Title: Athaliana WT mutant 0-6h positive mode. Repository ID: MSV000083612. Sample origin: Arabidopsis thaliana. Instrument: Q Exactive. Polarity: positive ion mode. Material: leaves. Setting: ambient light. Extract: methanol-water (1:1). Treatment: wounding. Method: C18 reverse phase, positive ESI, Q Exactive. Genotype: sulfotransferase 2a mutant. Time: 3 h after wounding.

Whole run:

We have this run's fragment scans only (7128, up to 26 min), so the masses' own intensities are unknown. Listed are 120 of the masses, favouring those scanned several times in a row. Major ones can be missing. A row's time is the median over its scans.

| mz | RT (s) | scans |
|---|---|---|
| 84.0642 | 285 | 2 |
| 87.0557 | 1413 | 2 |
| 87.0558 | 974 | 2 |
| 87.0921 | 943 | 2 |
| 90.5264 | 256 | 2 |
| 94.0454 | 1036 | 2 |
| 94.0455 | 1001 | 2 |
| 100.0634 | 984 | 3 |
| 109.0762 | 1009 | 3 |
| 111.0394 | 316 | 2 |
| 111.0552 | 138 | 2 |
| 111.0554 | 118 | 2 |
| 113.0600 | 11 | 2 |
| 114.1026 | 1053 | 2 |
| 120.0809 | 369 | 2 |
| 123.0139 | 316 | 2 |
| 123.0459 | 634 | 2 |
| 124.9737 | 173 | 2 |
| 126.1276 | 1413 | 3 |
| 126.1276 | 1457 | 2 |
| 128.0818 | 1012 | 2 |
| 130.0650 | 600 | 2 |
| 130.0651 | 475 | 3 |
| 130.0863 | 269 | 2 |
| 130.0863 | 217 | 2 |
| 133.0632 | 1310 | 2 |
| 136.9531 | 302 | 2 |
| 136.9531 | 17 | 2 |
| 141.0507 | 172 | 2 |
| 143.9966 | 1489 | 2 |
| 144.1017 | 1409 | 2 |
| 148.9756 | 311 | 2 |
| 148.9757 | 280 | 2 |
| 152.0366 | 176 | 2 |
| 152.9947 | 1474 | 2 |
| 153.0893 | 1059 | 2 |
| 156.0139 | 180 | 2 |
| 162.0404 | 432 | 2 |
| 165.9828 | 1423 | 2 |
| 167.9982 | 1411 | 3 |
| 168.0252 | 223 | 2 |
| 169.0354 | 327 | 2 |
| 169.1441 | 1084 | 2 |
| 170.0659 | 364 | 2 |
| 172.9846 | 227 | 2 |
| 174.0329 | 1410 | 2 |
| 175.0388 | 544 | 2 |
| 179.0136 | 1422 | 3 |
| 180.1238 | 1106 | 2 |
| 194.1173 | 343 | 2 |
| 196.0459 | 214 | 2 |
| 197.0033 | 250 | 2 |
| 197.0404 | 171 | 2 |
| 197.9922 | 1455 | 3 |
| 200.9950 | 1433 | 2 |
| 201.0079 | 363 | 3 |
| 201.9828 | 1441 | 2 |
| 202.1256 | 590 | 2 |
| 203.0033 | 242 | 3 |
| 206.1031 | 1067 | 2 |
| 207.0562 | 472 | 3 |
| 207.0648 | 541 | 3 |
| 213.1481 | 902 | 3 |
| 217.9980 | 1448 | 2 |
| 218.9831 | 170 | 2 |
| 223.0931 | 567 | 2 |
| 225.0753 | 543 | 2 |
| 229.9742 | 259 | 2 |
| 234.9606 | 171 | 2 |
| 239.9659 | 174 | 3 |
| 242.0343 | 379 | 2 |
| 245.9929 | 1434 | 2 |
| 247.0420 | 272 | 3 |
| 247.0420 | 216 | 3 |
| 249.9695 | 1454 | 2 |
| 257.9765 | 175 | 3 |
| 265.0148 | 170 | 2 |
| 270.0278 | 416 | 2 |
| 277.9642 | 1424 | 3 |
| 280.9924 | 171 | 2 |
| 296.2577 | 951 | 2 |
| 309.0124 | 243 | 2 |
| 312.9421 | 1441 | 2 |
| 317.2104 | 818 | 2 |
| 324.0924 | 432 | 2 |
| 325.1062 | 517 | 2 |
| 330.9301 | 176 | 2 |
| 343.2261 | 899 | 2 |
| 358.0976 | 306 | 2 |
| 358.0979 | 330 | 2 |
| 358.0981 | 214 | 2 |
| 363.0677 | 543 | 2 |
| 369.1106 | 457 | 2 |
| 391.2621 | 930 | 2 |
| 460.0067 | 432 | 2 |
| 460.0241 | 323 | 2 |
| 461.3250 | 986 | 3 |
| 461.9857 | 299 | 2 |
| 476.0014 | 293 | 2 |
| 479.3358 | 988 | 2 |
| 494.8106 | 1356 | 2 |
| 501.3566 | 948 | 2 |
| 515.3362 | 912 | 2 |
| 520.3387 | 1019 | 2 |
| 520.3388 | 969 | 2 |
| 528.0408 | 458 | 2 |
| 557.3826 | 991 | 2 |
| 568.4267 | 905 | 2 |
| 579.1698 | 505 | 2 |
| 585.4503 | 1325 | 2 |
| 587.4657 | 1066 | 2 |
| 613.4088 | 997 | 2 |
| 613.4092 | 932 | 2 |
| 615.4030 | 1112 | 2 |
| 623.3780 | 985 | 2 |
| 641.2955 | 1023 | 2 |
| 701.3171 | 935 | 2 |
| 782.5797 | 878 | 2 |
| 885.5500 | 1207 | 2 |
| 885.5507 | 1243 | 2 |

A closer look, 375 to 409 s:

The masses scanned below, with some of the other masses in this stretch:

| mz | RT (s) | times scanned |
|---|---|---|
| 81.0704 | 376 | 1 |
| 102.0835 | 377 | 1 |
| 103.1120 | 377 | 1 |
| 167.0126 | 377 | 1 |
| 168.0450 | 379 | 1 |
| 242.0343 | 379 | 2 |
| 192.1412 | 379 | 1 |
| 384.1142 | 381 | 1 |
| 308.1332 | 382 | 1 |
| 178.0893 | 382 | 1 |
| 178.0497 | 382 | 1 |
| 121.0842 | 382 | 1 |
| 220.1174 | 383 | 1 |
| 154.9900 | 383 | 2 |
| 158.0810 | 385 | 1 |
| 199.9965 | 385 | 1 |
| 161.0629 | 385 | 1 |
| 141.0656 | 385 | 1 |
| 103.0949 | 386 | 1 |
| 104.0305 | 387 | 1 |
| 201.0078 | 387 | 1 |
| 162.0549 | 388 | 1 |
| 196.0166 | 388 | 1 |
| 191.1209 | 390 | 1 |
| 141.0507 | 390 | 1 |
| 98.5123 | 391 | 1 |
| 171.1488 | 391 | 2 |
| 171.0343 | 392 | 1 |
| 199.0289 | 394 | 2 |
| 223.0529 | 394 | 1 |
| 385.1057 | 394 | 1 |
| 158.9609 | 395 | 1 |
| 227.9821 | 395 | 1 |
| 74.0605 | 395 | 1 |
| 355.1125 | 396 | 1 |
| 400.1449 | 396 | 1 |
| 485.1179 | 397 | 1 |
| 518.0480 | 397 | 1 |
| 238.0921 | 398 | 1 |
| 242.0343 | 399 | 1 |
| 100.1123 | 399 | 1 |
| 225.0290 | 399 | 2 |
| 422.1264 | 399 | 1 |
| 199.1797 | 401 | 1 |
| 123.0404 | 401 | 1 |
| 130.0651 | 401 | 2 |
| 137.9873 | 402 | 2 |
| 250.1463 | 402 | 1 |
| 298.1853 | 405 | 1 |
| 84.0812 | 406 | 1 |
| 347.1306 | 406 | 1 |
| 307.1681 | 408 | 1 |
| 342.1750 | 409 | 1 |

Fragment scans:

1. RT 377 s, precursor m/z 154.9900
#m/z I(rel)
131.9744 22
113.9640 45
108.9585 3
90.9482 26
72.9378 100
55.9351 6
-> Reads as inorganic or metal-containing ion.

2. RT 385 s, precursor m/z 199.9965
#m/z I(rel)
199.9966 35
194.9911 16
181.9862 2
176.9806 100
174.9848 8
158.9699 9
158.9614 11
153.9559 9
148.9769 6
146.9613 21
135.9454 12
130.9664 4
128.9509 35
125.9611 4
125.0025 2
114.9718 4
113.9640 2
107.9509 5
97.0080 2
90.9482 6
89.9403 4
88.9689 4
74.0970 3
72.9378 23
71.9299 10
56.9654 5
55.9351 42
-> Reads as inorganic or metal-containing ion.

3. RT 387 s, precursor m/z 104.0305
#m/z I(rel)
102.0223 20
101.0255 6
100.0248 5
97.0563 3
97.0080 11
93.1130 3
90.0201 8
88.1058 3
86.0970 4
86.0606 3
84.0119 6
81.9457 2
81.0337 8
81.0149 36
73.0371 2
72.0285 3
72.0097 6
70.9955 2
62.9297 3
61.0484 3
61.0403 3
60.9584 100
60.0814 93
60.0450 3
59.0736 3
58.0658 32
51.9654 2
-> No formula scored well. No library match.

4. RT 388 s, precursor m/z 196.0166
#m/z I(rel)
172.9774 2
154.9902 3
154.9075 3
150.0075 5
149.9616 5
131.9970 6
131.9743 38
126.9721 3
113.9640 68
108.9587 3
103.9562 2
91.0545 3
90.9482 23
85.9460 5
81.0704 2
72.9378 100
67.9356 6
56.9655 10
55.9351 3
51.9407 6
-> Reads as inorganic or metal-containing ion.

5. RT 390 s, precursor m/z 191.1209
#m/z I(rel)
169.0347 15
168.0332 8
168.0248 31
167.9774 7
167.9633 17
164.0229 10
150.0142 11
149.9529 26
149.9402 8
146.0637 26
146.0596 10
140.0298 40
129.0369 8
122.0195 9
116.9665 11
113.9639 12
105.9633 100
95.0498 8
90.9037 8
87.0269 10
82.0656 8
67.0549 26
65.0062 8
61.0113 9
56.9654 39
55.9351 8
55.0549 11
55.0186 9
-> Mass differences fit C2H7N to 146.0637. Fragments with one fitting formula: 55.0549 C4H7+. No formula scored well. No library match.

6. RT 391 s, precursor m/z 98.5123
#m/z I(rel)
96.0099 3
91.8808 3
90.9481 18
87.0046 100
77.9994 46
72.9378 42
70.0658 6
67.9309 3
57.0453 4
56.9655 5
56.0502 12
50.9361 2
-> No formula scored well. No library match.

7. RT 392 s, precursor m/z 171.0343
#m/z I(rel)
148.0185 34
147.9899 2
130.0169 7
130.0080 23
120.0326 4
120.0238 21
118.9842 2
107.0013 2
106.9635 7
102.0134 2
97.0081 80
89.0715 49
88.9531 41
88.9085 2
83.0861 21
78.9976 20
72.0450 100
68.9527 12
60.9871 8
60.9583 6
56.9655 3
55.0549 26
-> Fragments with one fitting formula: 55.0549 C4H7+. No formula scored well. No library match.

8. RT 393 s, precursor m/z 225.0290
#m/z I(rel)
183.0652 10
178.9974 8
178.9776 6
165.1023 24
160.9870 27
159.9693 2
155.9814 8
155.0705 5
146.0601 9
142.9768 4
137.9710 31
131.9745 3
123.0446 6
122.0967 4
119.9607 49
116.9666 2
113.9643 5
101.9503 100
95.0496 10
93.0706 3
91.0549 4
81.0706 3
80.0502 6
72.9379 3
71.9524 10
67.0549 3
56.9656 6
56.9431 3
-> Reads as inorganic or metal-containing ion. A better scan would help confirm this.

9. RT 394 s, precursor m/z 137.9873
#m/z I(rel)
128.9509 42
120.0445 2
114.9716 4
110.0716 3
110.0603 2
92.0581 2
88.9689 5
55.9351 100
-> Reads as inorganic or metal-containing ion.

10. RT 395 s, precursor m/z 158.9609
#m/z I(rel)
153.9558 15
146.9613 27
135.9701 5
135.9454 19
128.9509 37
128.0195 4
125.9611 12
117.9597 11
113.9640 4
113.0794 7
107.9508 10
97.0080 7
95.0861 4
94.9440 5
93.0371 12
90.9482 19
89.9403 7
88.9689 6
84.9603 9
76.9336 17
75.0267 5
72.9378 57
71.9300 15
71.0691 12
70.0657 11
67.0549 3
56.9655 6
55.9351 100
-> Reads as inorganic or metal-containing ion.

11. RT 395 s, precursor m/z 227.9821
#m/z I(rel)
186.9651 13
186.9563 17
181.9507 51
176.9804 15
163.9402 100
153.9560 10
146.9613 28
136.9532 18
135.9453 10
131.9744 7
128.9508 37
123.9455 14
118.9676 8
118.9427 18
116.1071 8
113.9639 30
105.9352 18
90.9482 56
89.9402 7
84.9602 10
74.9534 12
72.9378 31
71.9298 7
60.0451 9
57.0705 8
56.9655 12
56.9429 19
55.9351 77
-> Reads as inorganic or metal-containing ion.

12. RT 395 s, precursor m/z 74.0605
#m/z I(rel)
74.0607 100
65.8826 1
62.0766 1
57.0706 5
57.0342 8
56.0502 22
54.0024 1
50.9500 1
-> Tentative composition C3H8NO+.
Peaks: 74.0607 = precursor | 57.0342 = C3H5O+ | 56.0502 = C3H6N+
Structure candidates for C3H7NO [M+H]+, most likely first: 2-aminoprop-2-en-1-ol, C=C(N)CO (0.15) | N-Methylacetamide, CNC(C)=O (0.11) | Propanamide, CCC(N)=O (0.09) | 3-aminoprop-2-en-1-ol, NC=CCO (0.08) | Aminoacetone, CC(=O)CN (0.07) | something else (0.50)

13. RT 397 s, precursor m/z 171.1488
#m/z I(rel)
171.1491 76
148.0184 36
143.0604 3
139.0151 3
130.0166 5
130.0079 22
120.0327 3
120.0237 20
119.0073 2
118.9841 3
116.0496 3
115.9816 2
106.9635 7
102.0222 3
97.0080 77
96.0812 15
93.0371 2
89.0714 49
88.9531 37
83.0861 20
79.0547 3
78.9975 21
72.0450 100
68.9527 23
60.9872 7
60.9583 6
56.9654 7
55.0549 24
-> [M+H]+ of C9H18N2O; best candidate, uncertain: 3-Cyclohexyl-1,1-dimethylurea, CN(C)C(=O)NC1CCCCC1.

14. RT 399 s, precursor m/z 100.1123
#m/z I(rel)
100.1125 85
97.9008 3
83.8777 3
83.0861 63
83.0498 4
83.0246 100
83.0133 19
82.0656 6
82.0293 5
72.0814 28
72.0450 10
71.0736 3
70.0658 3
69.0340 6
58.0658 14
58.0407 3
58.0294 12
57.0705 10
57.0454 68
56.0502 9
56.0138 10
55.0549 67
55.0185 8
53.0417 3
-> C6H14N+; most likely C6H13N as [M+H]+. No structure assigned.

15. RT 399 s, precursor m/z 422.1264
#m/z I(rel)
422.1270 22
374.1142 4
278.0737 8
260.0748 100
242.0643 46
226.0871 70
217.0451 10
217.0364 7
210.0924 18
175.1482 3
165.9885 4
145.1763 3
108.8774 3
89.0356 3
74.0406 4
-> C15H29NNaO7S2+; most likely C15H29NO7S2 as [M+Na]+. No structure assigned. This ion alone may not settle the call.
Peaks: 422.1270 = precursor | 217.0364 = C9H13O2S2+

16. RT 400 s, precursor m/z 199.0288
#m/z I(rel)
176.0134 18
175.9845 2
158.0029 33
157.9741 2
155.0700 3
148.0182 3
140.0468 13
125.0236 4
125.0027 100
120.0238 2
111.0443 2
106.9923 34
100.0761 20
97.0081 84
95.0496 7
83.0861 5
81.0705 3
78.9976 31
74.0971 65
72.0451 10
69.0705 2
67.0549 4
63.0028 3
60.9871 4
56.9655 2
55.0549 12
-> Fragments with one fitting formula: 95.0496 C6H7O+, 72.0451 C3H6NO+, 55.0549 C4H7+. No formula scored well. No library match.

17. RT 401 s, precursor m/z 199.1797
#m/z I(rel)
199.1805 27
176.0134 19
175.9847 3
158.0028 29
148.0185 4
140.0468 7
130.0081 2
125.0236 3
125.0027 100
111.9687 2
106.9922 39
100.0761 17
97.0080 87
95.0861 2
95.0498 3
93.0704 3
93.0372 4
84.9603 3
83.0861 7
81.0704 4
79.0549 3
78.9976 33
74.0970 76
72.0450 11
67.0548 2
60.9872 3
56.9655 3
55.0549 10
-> C11H23N2O+; most likely C11H22N2O as [M+H]+. No structure assigned. Much of the strong signal is not assigned to this ion.

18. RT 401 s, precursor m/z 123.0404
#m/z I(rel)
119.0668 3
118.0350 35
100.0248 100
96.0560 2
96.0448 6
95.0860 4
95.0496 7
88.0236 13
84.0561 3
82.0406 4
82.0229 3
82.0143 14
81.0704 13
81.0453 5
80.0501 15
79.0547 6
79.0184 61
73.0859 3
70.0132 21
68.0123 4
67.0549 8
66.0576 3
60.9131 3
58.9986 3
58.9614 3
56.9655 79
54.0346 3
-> Fragments with one fitting formula: 67.0549 C5H7+. No formula scored well. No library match.

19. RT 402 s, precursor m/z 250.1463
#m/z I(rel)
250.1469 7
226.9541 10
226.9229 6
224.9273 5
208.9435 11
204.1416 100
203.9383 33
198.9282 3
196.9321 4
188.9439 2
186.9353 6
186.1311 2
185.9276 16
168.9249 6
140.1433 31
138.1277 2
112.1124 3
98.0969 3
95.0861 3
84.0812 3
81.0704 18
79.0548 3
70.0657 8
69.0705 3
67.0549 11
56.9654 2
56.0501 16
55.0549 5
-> Tentatively (9-amino-9-carboxynonyl)-methyl-oxidosulfanium, C[S+]([O-])CCCCCCCCC(N)C(=O)O or a related isomer (C11H23NO3S, [M+H]+).
Peaks: 250.1469 = precursor | 204.1416 = C10H22NOS+ | 140.1433 = C9H18N+ | 81.0704 = C6H9+ | 70.0657 = C4H8N+ | 67.0549 = C5H7+ | 56.0501 = C3H6N+ | 55.0549 = C4H7+
Structure candidates for C11H23NO3S [M+H]+, most likely first: (9-amino-9-carboxynonyl)-methyl-oxidosulfanium, C[S+]([O-])CCCCCCCCC(N)C(=O)O (0.40) | something else (0.60)

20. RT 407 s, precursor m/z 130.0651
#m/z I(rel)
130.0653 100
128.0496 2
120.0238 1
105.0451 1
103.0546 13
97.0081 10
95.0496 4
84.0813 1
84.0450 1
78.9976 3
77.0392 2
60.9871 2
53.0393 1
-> Composition C9H8N+; not identified further.

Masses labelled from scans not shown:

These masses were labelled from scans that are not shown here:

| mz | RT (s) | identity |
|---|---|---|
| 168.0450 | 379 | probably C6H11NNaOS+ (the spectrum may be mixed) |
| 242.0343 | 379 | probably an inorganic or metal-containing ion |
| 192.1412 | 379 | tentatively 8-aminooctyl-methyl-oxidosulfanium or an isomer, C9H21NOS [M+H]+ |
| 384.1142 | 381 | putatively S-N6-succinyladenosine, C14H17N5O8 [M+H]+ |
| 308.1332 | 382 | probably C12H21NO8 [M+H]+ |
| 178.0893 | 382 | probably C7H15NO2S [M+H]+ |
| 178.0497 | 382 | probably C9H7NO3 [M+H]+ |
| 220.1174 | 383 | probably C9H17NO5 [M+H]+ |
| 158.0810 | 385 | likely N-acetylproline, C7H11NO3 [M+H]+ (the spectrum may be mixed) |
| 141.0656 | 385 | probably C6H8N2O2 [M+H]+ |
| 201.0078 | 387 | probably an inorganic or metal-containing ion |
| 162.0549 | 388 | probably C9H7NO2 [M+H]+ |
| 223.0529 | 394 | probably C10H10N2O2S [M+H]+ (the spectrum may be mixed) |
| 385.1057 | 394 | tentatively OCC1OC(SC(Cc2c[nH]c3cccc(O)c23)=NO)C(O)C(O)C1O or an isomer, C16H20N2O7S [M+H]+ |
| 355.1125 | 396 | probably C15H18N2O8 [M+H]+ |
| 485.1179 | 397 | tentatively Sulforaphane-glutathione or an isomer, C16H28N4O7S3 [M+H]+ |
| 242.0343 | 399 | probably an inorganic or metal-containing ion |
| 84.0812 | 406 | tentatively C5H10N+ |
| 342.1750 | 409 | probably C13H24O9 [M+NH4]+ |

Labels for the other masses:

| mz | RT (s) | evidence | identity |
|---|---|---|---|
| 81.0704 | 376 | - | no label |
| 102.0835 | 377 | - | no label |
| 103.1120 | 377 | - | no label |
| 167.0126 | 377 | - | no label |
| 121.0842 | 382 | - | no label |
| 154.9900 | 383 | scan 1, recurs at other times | probably an inorganic or metal-containing ion (perhaps background, or a peak's tail) |
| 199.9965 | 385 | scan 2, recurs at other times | probably an inorganic or metal-containing ion (perhaps background, or a peak's tail) |
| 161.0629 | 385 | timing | probably [M+H-NH3]+ of the molecule that gives 178.0893 (C7H15NO2S) |
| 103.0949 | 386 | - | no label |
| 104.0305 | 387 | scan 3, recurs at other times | no label (perhaps background, or a peak's tail) |
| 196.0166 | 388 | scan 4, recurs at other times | probably an inorganic or metal-containing ion (perhaps background, or a peak's tail) |
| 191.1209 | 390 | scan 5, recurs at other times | no label (perhaps background, or a peak's tail) |
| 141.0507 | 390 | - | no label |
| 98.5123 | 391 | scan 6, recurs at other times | no label (perhaps background, or a peak's tail) |
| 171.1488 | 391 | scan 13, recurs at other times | tentatively 3-Cyclohexyl-1,1-dimethylurea, C9H18N2O [M+H]+ (perhaps background, or a peak's tail) |
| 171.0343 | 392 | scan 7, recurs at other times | no label (perhaps background, or a peak's tail) |
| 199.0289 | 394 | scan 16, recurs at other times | no label (perhaps background, or a peak's tail) |
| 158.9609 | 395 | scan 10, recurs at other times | probably an inorganic or metal-containing ion (perhaps background, or a peak's tail) |
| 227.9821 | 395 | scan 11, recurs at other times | probably an inorganic or metal-containing ion (perhaps background, or a peak's tail) |
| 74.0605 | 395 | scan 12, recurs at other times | tentatively C3H8NO+ (perhaps background, or a peak's tail) |
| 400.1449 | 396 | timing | probably [M+H]+ of the molecule that gives 422.1264 (C15H29NO7S2) |
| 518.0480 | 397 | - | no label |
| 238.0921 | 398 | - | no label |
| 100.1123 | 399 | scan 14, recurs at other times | probably C6H13N [M+H]+ (perhaps background, or a peak's tail) |
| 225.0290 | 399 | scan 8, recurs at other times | probably an inorganic or metal-containing ion (perhaps background, or a peak's tail) |
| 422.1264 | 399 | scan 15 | probably C15H29NO7S2 [M+Na]+ |
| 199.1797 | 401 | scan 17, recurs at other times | probably C11H22N2O [M+H]+ (the spectrum may be mixed) (perhaps background, or a peak's tail) |
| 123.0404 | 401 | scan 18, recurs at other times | no label (perhaps background, or a peak's tail) |
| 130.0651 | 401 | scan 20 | probably C9H8N+ |
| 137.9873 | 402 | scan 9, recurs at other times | probably an inorganic or metal-containing ion (perhaps background, or a peak's tail) |
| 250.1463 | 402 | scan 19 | tentatively (9-amino-9-carboxynonyl)-methyl-oxidosulfanium or an isomer, C11H23NO3S [M+H]+ |
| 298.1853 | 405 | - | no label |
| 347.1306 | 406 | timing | probably [M+Na]+ of the molecule that gives 342.1750 (C13H24O9) |
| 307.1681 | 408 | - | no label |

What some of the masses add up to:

- At 382 s, 2 masses probably come from one molecule, C7H15NO2S: 178.0893 [M+H]+ and 161.0629 [M+H-NH3]+.
- At 399 s, 2 masses probably come from one molecule, C15H29NO7S2: 422.1264 [M+Na]+ and 400.1449 [M+H]+.
- At 409 s, 2 masses probably come from one molecule, C13H24O9: 342.1750 [M+NH4]+ and 347.1306 [M+Na]+.